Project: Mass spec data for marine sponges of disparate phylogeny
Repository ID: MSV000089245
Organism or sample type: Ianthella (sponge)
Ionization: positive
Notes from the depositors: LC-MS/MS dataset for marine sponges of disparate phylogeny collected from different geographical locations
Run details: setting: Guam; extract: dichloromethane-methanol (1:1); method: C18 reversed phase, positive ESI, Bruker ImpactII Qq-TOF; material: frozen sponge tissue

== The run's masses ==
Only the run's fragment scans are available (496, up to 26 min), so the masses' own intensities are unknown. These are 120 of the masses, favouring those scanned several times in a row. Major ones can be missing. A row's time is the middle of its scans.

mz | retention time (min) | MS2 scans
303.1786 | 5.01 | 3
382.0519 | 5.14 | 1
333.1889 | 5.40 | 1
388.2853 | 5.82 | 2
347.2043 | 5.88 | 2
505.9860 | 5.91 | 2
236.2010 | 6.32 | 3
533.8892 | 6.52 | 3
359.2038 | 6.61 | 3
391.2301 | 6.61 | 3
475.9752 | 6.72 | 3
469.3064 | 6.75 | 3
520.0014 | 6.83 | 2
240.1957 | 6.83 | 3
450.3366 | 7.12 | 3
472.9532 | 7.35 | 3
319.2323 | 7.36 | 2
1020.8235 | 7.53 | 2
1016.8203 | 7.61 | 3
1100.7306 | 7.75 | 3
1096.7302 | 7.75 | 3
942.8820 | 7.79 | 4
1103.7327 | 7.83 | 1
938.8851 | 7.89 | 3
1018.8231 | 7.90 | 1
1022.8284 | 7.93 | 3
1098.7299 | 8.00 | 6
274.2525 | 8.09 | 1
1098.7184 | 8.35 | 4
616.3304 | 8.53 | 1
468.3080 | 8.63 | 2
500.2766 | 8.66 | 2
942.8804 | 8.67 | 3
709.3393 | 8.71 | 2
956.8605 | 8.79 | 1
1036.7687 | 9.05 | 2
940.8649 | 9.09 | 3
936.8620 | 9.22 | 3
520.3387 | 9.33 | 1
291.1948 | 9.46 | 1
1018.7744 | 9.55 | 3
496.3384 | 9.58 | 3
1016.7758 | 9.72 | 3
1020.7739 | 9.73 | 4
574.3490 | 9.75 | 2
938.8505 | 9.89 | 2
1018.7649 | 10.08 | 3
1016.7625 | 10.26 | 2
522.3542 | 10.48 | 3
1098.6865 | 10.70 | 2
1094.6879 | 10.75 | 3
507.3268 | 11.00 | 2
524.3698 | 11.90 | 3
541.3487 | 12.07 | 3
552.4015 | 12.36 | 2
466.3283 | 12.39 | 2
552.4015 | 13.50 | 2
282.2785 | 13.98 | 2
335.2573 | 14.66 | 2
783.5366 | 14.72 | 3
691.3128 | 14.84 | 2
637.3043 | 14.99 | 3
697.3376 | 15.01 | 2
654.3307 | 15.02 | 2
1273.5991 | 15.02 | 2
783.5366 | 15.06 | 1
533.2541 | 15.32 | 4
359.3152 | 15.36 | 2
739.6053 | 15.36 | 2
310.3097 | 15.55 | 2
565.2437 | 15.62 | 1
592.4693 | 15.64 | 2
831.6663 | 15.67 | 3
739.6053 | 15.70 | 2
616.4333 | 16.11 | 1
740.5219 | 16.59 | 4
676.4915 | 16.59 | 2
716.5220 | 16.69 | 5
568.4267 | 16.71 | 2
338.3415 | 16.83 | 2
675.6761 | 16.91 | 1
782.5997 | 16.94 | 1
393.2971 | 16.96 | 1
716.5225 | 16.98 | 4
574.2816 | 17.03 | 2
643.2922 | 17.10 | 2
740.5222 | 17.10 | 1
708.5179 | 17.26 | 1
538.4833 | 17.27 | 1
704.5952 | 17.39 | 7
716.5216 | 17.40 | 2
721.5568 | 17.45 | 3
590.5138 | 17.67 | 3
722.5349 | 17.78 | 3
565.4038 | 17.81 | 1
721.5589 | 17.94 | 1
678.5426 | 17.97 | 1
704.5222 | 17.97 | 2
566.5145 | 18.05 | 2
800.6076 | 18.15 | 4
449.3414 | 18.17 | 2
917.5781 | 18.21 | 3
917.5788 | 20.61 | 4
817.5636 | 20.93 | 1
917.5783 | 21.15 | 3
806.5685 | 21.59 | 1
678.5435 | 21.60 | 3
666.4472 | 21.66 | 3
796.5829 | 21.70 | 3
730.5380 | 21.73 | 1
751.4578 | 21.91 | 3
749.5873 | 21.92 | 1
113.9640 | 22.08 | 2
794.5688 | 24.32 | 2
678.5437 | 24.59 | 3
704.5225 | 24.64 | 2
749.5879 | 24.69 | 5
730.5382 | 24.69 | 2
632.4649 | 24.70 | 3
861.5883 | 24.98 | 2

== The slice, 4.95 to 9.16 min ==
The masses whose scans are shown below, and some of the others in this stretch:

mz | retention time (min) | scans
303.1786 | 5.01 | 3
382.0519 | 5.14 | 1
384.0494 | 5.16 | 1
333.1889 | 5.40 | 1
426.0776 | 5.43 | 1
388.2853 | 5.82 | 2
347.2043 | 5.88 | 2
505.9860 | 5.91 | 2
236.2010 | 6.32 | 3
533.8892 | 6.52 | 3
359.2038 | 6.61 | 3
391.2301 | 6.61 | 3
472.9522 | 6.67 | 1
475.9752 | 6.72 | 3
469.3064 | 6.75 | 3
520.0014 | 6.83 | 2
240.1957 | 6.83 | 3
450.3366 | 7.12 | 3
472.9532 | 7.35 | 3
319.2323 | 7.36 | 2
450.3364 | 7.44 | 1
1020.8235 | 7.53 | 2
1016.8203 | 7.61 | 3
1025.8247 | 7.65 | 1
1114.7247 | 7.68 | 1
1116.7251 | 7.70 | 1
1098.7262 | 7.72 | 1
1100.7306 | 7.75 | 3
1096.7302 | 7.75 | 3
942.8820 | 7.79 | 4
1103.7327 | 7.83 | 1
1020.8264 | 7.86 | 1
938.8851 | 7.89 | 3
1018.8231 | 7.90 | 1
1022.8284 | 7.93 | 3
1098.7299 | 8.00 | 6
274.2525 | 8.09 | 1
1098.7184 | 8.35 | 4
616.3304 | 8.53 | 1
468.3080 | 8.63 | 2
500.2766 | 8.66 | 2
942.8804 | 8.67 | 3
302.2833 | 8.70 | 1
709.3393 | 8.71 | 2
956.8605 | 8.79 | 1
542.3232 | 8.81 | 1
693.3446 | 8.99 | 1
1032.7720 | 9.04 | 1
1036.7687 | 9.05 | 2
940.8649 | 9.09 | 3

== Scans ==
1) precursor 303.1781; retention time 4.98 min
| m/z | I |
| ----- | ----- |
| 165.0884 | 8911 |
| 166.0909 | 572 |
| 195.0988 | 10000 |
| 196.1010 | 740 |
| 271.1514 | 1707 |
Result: Ion formula C11H23N6O4+; adduct and structure open.
Peaks:
165.0884: C6H9N6+
271.1514: C10H19N6O3+

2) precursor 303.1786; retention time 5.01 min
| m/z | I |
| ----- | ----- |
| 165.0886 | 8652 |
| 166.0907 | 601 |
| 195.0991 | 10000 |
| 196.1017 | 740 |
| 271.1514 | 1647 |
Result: Ion formula C11H23N6O4+; adduct and structure open.
Peaks:
165.0886: C6H9N6+
271.1514: C10H19N6O3+

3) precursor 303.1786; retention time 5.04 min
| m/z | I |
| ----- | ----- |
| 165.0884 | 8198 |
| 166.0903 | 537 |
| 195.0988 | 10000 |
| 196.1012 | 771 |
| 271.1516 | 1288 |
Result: Ion formula C11H23N6O4+; adduct and structure open.

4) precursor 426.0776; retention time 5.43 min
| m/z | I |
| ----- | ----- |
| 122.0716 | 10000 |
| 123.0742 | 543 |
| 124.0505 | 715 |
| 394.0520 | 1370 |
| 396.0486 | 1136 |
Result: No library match. Ranked ion formulas (unconfirmed): C16H16N3O11+, score 0.28. Precursor loses CH4O to 394.0520. Low-mass fragments fit 124.0505 C5H6N3O+.

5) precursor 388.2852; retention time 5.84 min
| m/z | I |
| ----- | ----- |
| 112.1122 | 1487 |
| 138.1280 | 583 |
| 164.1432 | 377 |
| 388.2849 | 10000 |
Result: Ion formula C24H38NO3+; adduct and structure open. This scan alone may not settle the call.
Peaks:
112.1122: C7H14N+
138.1280: C9H16N+
164.1432: C11H18N+
388.2849: C24H38NO3+ (precursor)

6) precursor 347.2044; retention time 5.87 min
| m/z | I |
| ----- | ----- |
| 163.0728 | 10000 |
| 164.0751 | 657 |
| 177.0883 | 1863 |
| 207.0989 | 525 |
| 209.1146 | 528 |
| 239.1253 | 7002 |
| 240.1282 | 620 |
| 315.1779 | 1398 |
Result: Tentatively COCNc1nc(N(COC)COC)nc(N(COC)COC)n1 (C13H26N6O5, [M+H]+). Likely class: Triazines.
Peaks:
163.0728: C6H7N6+
177.0883: C7H9N6+
239.1253: C11H17N3O3+•
315.1779: C12H23N6O4+
Candidates for C13H26N6O5 [M+H]+, with the chance of each:
COCNc1nc(N(COC)COC)nc(N(COC)COC)n1 (0.69)
none of these (0.31)

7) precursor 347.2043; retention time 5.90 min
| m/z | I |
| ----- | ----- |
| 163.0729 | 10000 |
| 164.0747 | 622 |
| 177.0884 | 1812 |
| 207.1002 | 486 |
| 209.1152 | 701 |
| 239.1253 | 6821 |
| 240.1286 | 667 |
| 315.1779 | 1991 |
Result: Tentatively COCNc1nc(N(COC)COC)nc(N(COC)COC)n1 (C13H26N6O5, [M+H]+).
Peaks:
163.0729: C6H7N6+
177.0884: C7H9N6+
239.1253: C11H17N3O3+•
315.1779: C12H23N6O4+
Candidates for C13H26N6O5 [M+H]+, with the chance of each:
COCNc1nc(N(COC)COC)nc(N(COC)COC)n1 (0.69)
none of these (0.31)

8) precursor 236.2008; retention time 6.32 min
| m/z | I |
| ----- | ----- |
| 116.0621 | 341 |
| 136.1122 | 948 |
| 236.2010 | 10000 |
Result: Ion C15H26NO+, likely [M+H]+ of C15H25NO; structure open. This scan alone may not settle the call.
Peaks:
116.0621: C9H8+•
136.1122: C9H14N+
236.2010: C15H26NO+ (precursor)
Candidates for C15H25NO [M+H]+, with the chance of each:
10-pyridin-3-yldecan-1-ol, OCCCCCCCCCCc1cccnc1 (0.22)
10-pyridin-2-yldecan-1-ol, OCCCCCCCCCCc1ccccn1 (0.03)
none of these (0.75)

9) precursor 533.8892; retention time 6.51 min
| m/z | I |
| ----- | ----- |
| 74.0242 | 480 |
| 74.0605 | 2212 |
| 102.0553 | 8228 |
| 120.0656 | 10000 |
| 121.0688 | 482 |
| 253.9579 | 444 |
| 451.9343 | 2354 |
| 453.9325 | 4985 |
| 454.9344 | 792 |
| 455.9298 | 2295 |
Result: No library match. Formula: undetermined. Precursor loses SO3 to 453.9325. Low-mass fragments fit 120.0656 C4H10NO3+, 102.0553 C4H8NO2+, 74.0605 C3H8NO+.

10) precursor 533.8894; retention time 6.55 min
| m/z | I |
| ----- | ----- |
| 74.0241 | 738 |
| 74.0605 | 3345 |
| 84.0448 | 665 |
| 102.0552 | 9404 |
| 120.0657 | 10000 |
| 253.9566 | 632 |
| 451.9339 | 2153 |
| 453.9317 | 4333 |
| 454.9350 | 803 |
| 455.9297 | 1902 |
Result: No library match. Formula: undetermined. Precursor loses SO3 to 453.9317. Low-mass fragments fit 120.0657 C4H10NO3+, 102.0552 C4H8NO2+, 84.0448 C4H6NO+, 74.0605 C3H8NO+, 74.0241 C2H4NO2+.

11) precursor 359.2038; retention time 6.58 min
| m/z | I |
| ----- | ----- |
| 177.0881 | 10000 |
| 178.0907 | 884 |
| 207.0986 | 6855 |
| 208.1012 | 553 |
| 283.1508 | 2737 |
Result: Ion formula C14H27N6O5+; adduct and structure open.
Peaks:
177.0881: C7H9N6+
283.1508: C11H19N6O3+

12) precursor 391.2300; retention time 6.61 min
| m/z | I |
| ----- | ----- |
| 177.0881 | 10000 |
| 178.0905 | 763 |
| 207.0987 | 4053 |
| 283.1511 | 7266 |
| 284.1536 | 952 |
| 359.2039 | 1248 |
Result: Neutral formula C15H30N6O6 ([M+H]+); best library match Hexa(methoxymethyl)melamine, SMILES COCN(COC)c1nc(N(COC)COC)nc(N(COC)COC)n1.
Peaks:
177.0881: C7H9N6+
207.0987: C8H11N6O+
359.2039: C14H27N6O5+

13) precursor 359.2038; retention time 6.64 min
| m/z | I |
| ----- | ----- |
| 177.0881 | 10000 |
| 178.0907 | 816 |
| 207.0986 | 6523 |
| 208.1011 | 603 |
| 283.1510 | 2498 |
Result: Ion formula C14H27N6O5+; adduct and structure open.
Peaks:
177.0881: C7H9N6+
283.1510: C11H19N6O3+

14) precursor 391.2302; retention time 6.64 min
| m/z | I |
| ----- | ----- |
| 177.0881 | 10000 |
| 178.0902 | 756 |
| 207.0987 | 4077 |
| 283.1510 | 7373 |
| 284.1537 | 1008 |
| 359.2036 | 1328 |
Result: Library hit: Hexa(methoxymethyl)melamine; C15H30N6O6; [M+H]+; COCN(COC)c1nc(N(COC)COC)nc(N(COC)COC)n1.
Peaks:
177.0881: C7H9N6+
207.0987: C8H11N6O+
359.2036: C14H27N6O5+

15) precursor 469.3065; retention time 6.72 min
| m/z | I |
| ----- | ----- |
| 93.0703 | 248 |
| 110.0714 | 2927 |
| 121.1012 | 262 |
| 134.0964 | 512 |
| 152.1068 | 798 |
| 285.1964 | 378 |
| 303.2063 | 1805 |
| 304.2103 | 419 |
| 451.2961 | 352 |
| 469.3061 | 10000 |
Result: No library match. Formula: undetermined. Precursor loses H2O to 451.2961. Low-mass fragments fit 152.1068 C9H14NO+, 134.0964 C9H12N+, 121.1012 C9H13+, 110.0714 C5H8N3+, 93.0703 C7H9+.

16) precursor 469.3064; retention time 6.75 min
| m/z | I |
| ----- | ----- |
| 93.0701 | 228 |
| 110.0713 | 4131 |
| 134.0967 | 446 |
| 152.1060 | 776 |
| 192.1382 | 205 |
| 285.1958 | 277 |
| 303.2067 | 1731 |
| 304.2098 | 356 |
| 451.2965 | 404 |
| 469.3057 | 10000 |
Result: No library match. Formula: undetermined. Low-mass fragments fit 134.0967 C9H12N+, 110.0713 C5H8N3+, 93.0701 C7H9+.

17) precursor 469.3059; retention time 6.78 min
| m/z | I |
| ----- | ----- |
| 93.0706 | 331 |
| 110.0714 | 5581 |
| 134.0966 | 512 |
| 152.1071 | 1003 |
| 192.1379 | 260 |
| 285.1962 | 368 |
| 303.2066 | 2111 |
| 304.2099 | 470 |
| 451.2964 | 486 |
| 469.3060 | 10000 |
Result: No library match. Formula: undetermined. Low-mass fragments fit 152.1071 C9H14NO+, 134.0966 C9H12N+, 93.0706 C7H9+.

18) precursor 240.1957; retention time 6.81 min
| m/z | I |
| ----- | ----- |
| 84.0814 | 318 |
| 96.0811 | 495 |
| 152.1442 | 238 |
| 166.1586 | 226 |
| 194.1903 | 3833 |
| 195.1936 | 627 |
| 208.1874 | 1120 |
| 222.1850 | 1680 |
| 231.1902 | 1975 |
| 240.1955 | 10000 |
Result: Ion formula probably C14H26NO2+.
Peaks:
84.0814: C5H10N+
96.0811: C6H10N+
152.1442: C10H18N+
166.1586: C11H20N+
194.1903: C13H24N+
222.1850: C14H24NO+
240.1955: C14H26NO2+ (precursor)

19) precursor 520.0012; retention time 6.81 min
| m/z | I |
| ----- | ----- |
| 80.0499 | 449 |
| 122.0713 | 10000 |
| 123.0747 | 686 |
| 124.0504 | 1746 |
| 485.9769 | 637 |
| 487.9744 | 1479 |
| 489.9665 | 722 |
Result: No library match. Formula: undetermined. Precursor loses CH4O to 487.9744. Low-mass fragments fit 124.0504 C5H6N3O+, 122.0713 C6H8N3+.

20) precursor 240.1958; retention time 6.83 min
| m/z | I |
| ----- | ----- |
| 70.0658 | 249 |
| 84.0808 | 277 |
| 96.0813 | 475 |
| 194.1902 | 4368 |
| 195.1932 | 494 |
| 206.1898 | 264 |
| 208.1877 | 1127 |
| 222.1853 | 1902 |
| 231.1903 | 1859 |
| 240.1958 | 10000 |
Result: Ion formula probably C14H26NO2+.
Peaks:
70.0658: C4H8N+
84.0808: C5H10N+
96.0813: C6H10N+
194.1902: C13H24N+
222.1853: C14H24NO+
240.1958: C14H26NO2+ (precursor)

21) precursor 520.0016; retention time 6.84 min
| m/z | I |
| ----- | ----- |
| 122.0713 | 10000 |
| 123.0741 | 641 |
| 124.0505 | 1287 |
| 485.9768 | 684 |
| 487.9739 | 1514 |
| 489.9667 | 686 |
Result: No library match. Formula: undetermined. Low-mass fragments fit 124.0505 C5H6N3O+, 122.0713 C6H8N3+.

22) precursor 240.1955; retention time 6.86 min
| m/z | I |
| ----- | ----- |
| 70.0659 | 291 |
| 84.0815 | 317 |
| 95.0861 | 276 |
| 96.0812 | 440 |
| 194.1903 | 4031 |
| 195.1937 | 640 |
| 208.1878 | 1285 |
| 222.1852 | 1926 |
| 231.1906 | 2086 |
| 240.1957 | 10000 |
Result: Ion formula probably C14H26NO2+.
Peaks:
70.0659: C4H8N+
84.0815: C5H10N+
95.0861: C7H11+
96.0812: C6H10N+
194.1903: C13H24N+
222.1852: C14H24NO+
240.1957: C14H26NO2+ (precursor)

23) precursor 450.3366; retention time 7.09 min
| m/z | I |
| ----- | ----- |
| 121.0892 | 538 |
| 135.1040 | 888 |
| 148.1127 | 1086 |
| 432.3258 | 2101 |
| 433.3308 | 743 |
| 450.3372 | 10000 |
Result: Ion formula probably C30H44NO2+.
Peaks:
121.0892: C8H11N+•
135.1040: C9H13N+•
148.1127: C10H14N+
432.3258: C30H42NO+
450.3372: C30H44NO2+ (precursor)

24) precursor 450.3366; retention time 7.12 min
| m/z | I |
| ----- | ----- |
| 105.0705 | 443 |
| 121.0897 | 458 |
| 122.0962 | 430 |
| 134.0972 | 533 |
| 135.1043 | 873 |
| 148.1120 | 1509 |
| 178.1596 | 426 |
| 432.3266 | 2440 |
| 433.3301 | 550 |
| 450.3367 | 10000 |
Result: Ion formula probably C30H44NO2+.
Peaks:
105.0705: C8H9+
122.0962: C8H12N+
134.0972: C9H12N+
135.1043: C9H13N+•
148.1120: C10H14N+
178.1596: C12H20N+
432.3266: C30H42NO+
450.3367: C30H44NO2+ (precursor)

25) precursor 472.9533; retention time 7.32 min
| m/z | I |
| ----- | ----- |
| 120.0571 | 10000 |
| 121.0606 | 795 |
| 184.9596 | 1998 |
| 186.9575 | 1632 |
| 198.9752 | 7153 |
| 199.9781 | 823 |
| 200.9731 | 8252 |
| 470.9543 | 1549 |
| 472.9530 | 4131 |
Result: Reads as inorganic or metal-containing ion.

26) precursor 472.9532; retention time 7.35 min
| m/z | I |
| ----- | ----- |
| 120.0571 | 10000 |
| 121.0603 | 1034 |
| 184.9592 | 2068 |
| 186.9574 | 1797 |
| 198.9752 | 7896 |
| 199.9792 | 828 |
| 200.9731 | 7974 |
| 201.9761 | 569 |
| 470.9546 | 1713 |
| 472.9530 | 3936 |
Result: Reads as inorganic or metal-containing ion.

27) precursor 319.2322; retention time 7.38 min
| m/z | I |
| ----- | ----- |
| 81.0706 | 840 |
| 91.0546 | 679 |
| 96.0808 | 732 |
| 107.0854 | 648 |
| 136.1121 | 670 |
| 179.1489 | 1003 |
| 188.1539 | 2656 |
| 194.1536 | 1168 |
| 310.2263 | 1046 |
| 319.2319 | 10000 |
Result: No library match. Formula: undetermined. Low-mass fragments fit 107.0854 C8H11+, 96.0808 C6H10N+, 91.0546 C7H7+, 81.0706 C6H9+.

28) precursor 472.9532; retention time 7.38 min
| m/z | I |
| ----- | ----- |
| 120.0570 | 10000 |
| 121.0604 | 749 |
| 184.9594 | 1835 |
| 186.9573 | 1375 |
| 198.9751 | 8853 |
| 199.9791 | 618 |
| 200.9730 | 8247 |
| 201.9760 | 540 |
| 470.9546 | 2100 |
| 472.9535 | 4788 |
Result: Reads as inorganic or metal-containing ion.

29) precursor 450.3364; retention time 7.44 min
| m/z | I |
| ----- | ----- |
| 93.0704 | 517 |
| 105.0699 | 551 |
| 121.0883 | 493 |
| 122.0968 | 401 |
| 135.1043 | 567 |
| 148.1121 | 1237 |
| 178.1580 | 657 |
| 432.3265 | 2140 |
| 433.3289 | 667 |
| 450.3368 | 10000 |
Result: Ion formula probably C30H44NO2+.
Peaks:
93.0704: C7H9+
105.0699: C8H9+
121.0883: C8H11N+•
122.0968: C8H12N+
135.1043: C9H13N+•
148.1121: C10H14N+
178.1580: C12H20N+
432.3265: C30H42NO+
450.3368: C30H44NO2+ (precursor)

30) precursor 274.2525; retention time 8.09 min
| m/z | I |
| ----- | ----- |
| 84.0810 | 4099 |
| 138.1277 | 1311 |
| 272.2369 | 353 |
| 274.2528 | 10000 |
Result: Ion C19H32N+, likely [M+H]+ of C19H31N; structure open.
Peaks:
84.0810: C5H10N+
138.1277: C9H16N+
274.2528: C19H32N+ (precursor)

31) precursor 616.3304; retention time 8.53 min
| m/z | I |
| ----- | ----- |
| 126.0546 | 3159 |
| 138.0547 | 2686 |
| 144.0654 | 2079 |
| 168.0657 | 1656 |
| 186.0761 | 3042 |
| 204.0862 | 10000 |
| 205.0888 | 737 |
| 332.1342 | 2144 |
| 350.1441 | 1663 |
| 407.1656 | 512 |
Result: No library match. Ranked ion formulas (unconfirmed): C30H50NO12+, score 0.28. Low-mass fragments fit 168.0657 C8H10NO3+, 144.0654 C6H10NO3+.

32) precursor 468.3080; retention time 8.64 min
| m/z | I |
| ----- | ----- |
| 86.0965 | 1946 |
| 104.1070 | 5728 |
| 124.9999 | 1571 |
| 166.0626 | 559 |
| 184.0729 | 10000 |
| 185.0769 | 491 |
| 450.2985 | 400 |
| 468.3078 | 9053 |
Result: Lipid: LPC 14:0 (C22H46NO7P, [M+H]+).
Peaks:
86.0965: C5H12N+
104.1070: C5H14NO+
124.9999: C2H6O4P+
166.0626: C5H13NO3P+
184.0729: C5H15NO4P+
450.2985: C22H45NO6P+
468.3078: C22H47NO7P+ (precursor)

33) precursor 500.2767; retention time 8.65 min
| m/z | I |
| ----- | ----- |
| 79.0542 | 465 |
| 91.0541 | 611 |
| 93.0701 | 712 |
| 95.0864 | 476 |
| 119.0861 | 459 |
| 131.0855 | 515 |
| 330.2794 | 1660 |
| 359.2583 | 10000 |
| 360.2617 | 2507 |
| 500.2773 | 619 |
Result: Fragments are those of a lysophosphatidylethanolamine. Mass fits LPE 20:5, C25H42NO7P, as [M+H]+.
Peaks:
79.0542: C6H7+
91.0541: C7H7+
93.0701: C7H9+
95.0864: C7H11+
119.0861: C9H11+
131.0855: C10H11+
330.2794: C22H36NO+
359.2583: C23H35O3+
500.2773: C25H43NO7P+ (precursor)

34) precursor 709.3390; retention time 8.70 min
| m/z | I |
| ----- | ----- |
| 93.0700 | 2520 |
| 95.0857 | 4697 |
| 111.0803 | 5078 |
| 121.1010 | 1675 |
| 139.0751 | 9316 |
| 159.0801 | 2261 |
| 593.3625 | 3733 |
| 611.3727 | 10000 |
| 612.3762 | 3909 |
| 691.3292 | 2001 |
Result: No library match. Formula: undetermined. Precursor loses H2O to 691.3292. Low-mass fragments fit 121.1010 C9H13+, 111.0803 C7H11O+, 95.0857 C7H11+, 93.0700 C7H9+.

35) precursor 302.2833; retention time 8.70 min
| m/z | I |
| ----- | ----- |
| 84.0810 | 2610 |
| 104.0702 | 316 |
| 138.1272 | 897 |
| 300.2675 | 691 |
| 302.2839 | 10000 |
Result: Ion C21H36N+, likely [M+H]+ of C21H35N; structure open.
Peaks:
84.0810: C5H10N+
138.1272: C9H16N+
302.2839: C21H36N+ (precursor)

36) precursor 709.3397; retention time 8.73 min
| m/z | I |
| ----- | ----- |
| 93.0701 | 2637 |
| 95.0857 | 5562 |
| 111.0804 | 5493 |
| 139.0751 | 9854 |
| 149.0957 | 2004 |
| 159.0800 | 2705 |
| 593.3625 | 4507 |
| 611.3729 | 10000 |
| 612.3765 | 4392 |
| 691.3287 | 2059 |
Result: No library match. Formula: undetermined. Precursor loses H2O to 691.3287. Low-mass fragments fit 111.0804 C7H11O+, 95.0857 C7H11+, 93.0701 C7H9+.

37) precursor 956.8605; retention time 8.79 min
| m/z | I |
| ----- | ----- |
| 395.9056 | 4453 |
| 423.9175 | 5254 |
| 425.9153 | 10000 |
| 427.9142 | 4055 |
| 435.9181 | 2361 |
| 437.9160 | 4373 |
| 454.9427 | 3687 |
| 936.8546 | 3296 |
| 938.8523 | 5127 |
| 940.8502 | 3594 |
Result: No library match. Formula: undetermined. Precursor loses H2O to 938.8523, HF to 936.8546.

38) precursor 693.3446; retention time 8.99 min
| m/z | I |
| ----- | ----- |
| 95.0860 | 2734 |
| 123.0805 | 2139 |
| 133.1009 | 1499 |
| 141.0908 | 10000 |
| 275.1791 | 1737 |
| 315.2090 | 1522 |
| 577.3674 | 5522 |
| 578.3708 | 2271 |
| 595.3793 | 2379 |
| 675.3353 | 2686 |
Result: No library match. Formula: undetermined. Precursor loses H2O to 675.3353. Low-mass fragments fit 133.1009 C10H13+, 123.0805 C8H11O+, 95.0860 C7H11+.

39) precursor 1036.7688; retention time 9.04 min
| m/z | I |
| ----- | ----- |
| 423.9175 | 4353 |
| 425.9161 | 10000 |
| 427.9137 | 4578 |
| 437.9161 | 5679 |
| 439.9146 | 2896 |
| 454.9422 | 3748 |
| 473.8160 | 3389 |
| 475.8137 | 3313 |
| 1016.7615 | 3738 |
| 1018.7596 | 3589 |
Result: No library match. Formula: undetermined. Precursor loses H2O to 1018.7596, HF to 1016.7615.

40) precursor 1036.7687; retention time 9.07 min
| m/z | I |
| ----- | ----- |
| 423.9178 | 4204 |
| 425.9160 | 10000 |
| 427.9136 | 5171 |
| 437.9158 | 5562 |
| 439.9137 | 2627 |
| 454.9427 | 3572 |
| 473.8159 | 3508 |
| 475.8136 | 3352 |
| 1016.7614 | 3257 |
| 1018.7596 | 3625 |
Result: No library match. Formula: undetermined. Precursor loses H2O to 1018.7596, HF to 1016.7614.

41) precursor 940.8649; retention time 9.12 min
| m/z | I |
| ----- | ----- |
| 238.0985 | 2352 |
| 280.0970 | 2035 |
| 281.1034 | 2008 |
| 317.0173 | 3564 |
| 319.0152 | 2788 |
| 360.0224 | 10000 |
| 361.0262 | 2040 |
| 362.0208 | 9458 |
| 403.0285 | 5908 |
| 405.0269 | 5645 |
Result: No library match. Formula: undetermined.

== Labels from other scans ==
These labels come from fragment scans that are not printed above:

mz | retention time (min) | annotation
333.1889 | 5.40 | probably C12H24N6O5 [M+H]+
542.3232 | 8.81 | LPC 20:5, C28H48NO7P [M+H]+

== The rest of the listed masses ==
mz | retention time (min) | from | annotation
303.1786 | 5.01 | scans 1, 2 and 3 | C11H23N6O4+
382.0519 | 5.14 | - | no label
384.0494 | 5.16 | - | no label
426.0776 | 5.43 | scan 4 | no label
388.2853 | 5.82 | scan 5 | probably C24H38NO3+
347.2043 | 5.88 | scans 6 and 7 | tentatively COCNc1nc(N(COC)COC)nc(N(COC)COC)n1, C13H26N6O5 [M+H]+, usually a lab contaminant
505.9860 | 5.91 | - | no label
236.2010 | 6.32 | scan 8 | probably C15H25NO [M+H]+
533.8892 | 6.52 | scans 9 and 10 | no label
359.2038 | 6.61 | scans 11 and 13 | C14H27N6O5+
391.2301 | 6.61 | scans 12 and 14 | putatively Hexa(methoxymethyl)melamine, C15H30N6O6 [M+H]+, usually a lab contaminant
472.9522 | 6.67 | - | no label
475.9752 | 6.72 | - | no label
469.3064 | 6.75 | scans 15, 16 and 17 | no label
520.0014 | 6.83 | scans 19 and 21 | no label
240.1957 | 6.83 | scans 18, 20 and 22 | tentatively C14H26NO2+
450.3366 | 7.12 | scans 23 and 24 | tentatively C30H44NO2+
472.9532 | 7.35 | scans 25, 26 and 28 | probably an inorganic or metal-containing ion
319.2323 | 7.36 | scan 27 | no label
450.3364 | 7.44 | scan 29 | tentatively C30H44NO2+
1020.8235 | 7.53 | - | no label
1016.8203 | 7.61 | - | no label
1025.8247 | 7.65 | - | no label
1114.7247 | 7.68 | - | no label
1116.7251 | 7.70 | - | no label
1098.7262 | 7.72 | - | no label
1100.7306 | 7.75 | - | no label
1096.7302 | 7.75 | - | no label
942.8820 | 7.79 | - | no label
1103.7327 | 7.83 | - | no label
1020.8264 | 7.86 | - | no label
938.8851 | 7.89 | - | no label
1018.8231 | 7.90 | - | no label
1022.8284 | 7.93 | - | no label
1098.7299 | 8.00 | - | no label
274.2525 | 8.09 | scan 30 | probably C19H31N [M+H]+
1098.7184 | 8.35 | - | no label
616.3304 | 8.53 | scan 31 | no label
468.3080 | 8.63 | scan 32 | LPC 14:0, C22H46NO7P [M+H]+
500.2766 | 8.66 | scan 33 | LPE 20:5, C25H42NO7P [M+H]+
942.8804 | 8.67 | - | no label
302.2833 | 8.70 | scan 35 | probably C21H35N [M+H]+
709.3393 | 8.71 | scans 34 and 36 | no label
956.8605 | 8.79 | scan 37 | no label
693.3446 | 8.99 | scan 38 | no label
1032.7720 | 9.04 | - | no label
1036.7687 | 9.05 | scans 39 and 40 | no label
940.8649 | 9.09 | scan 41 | no label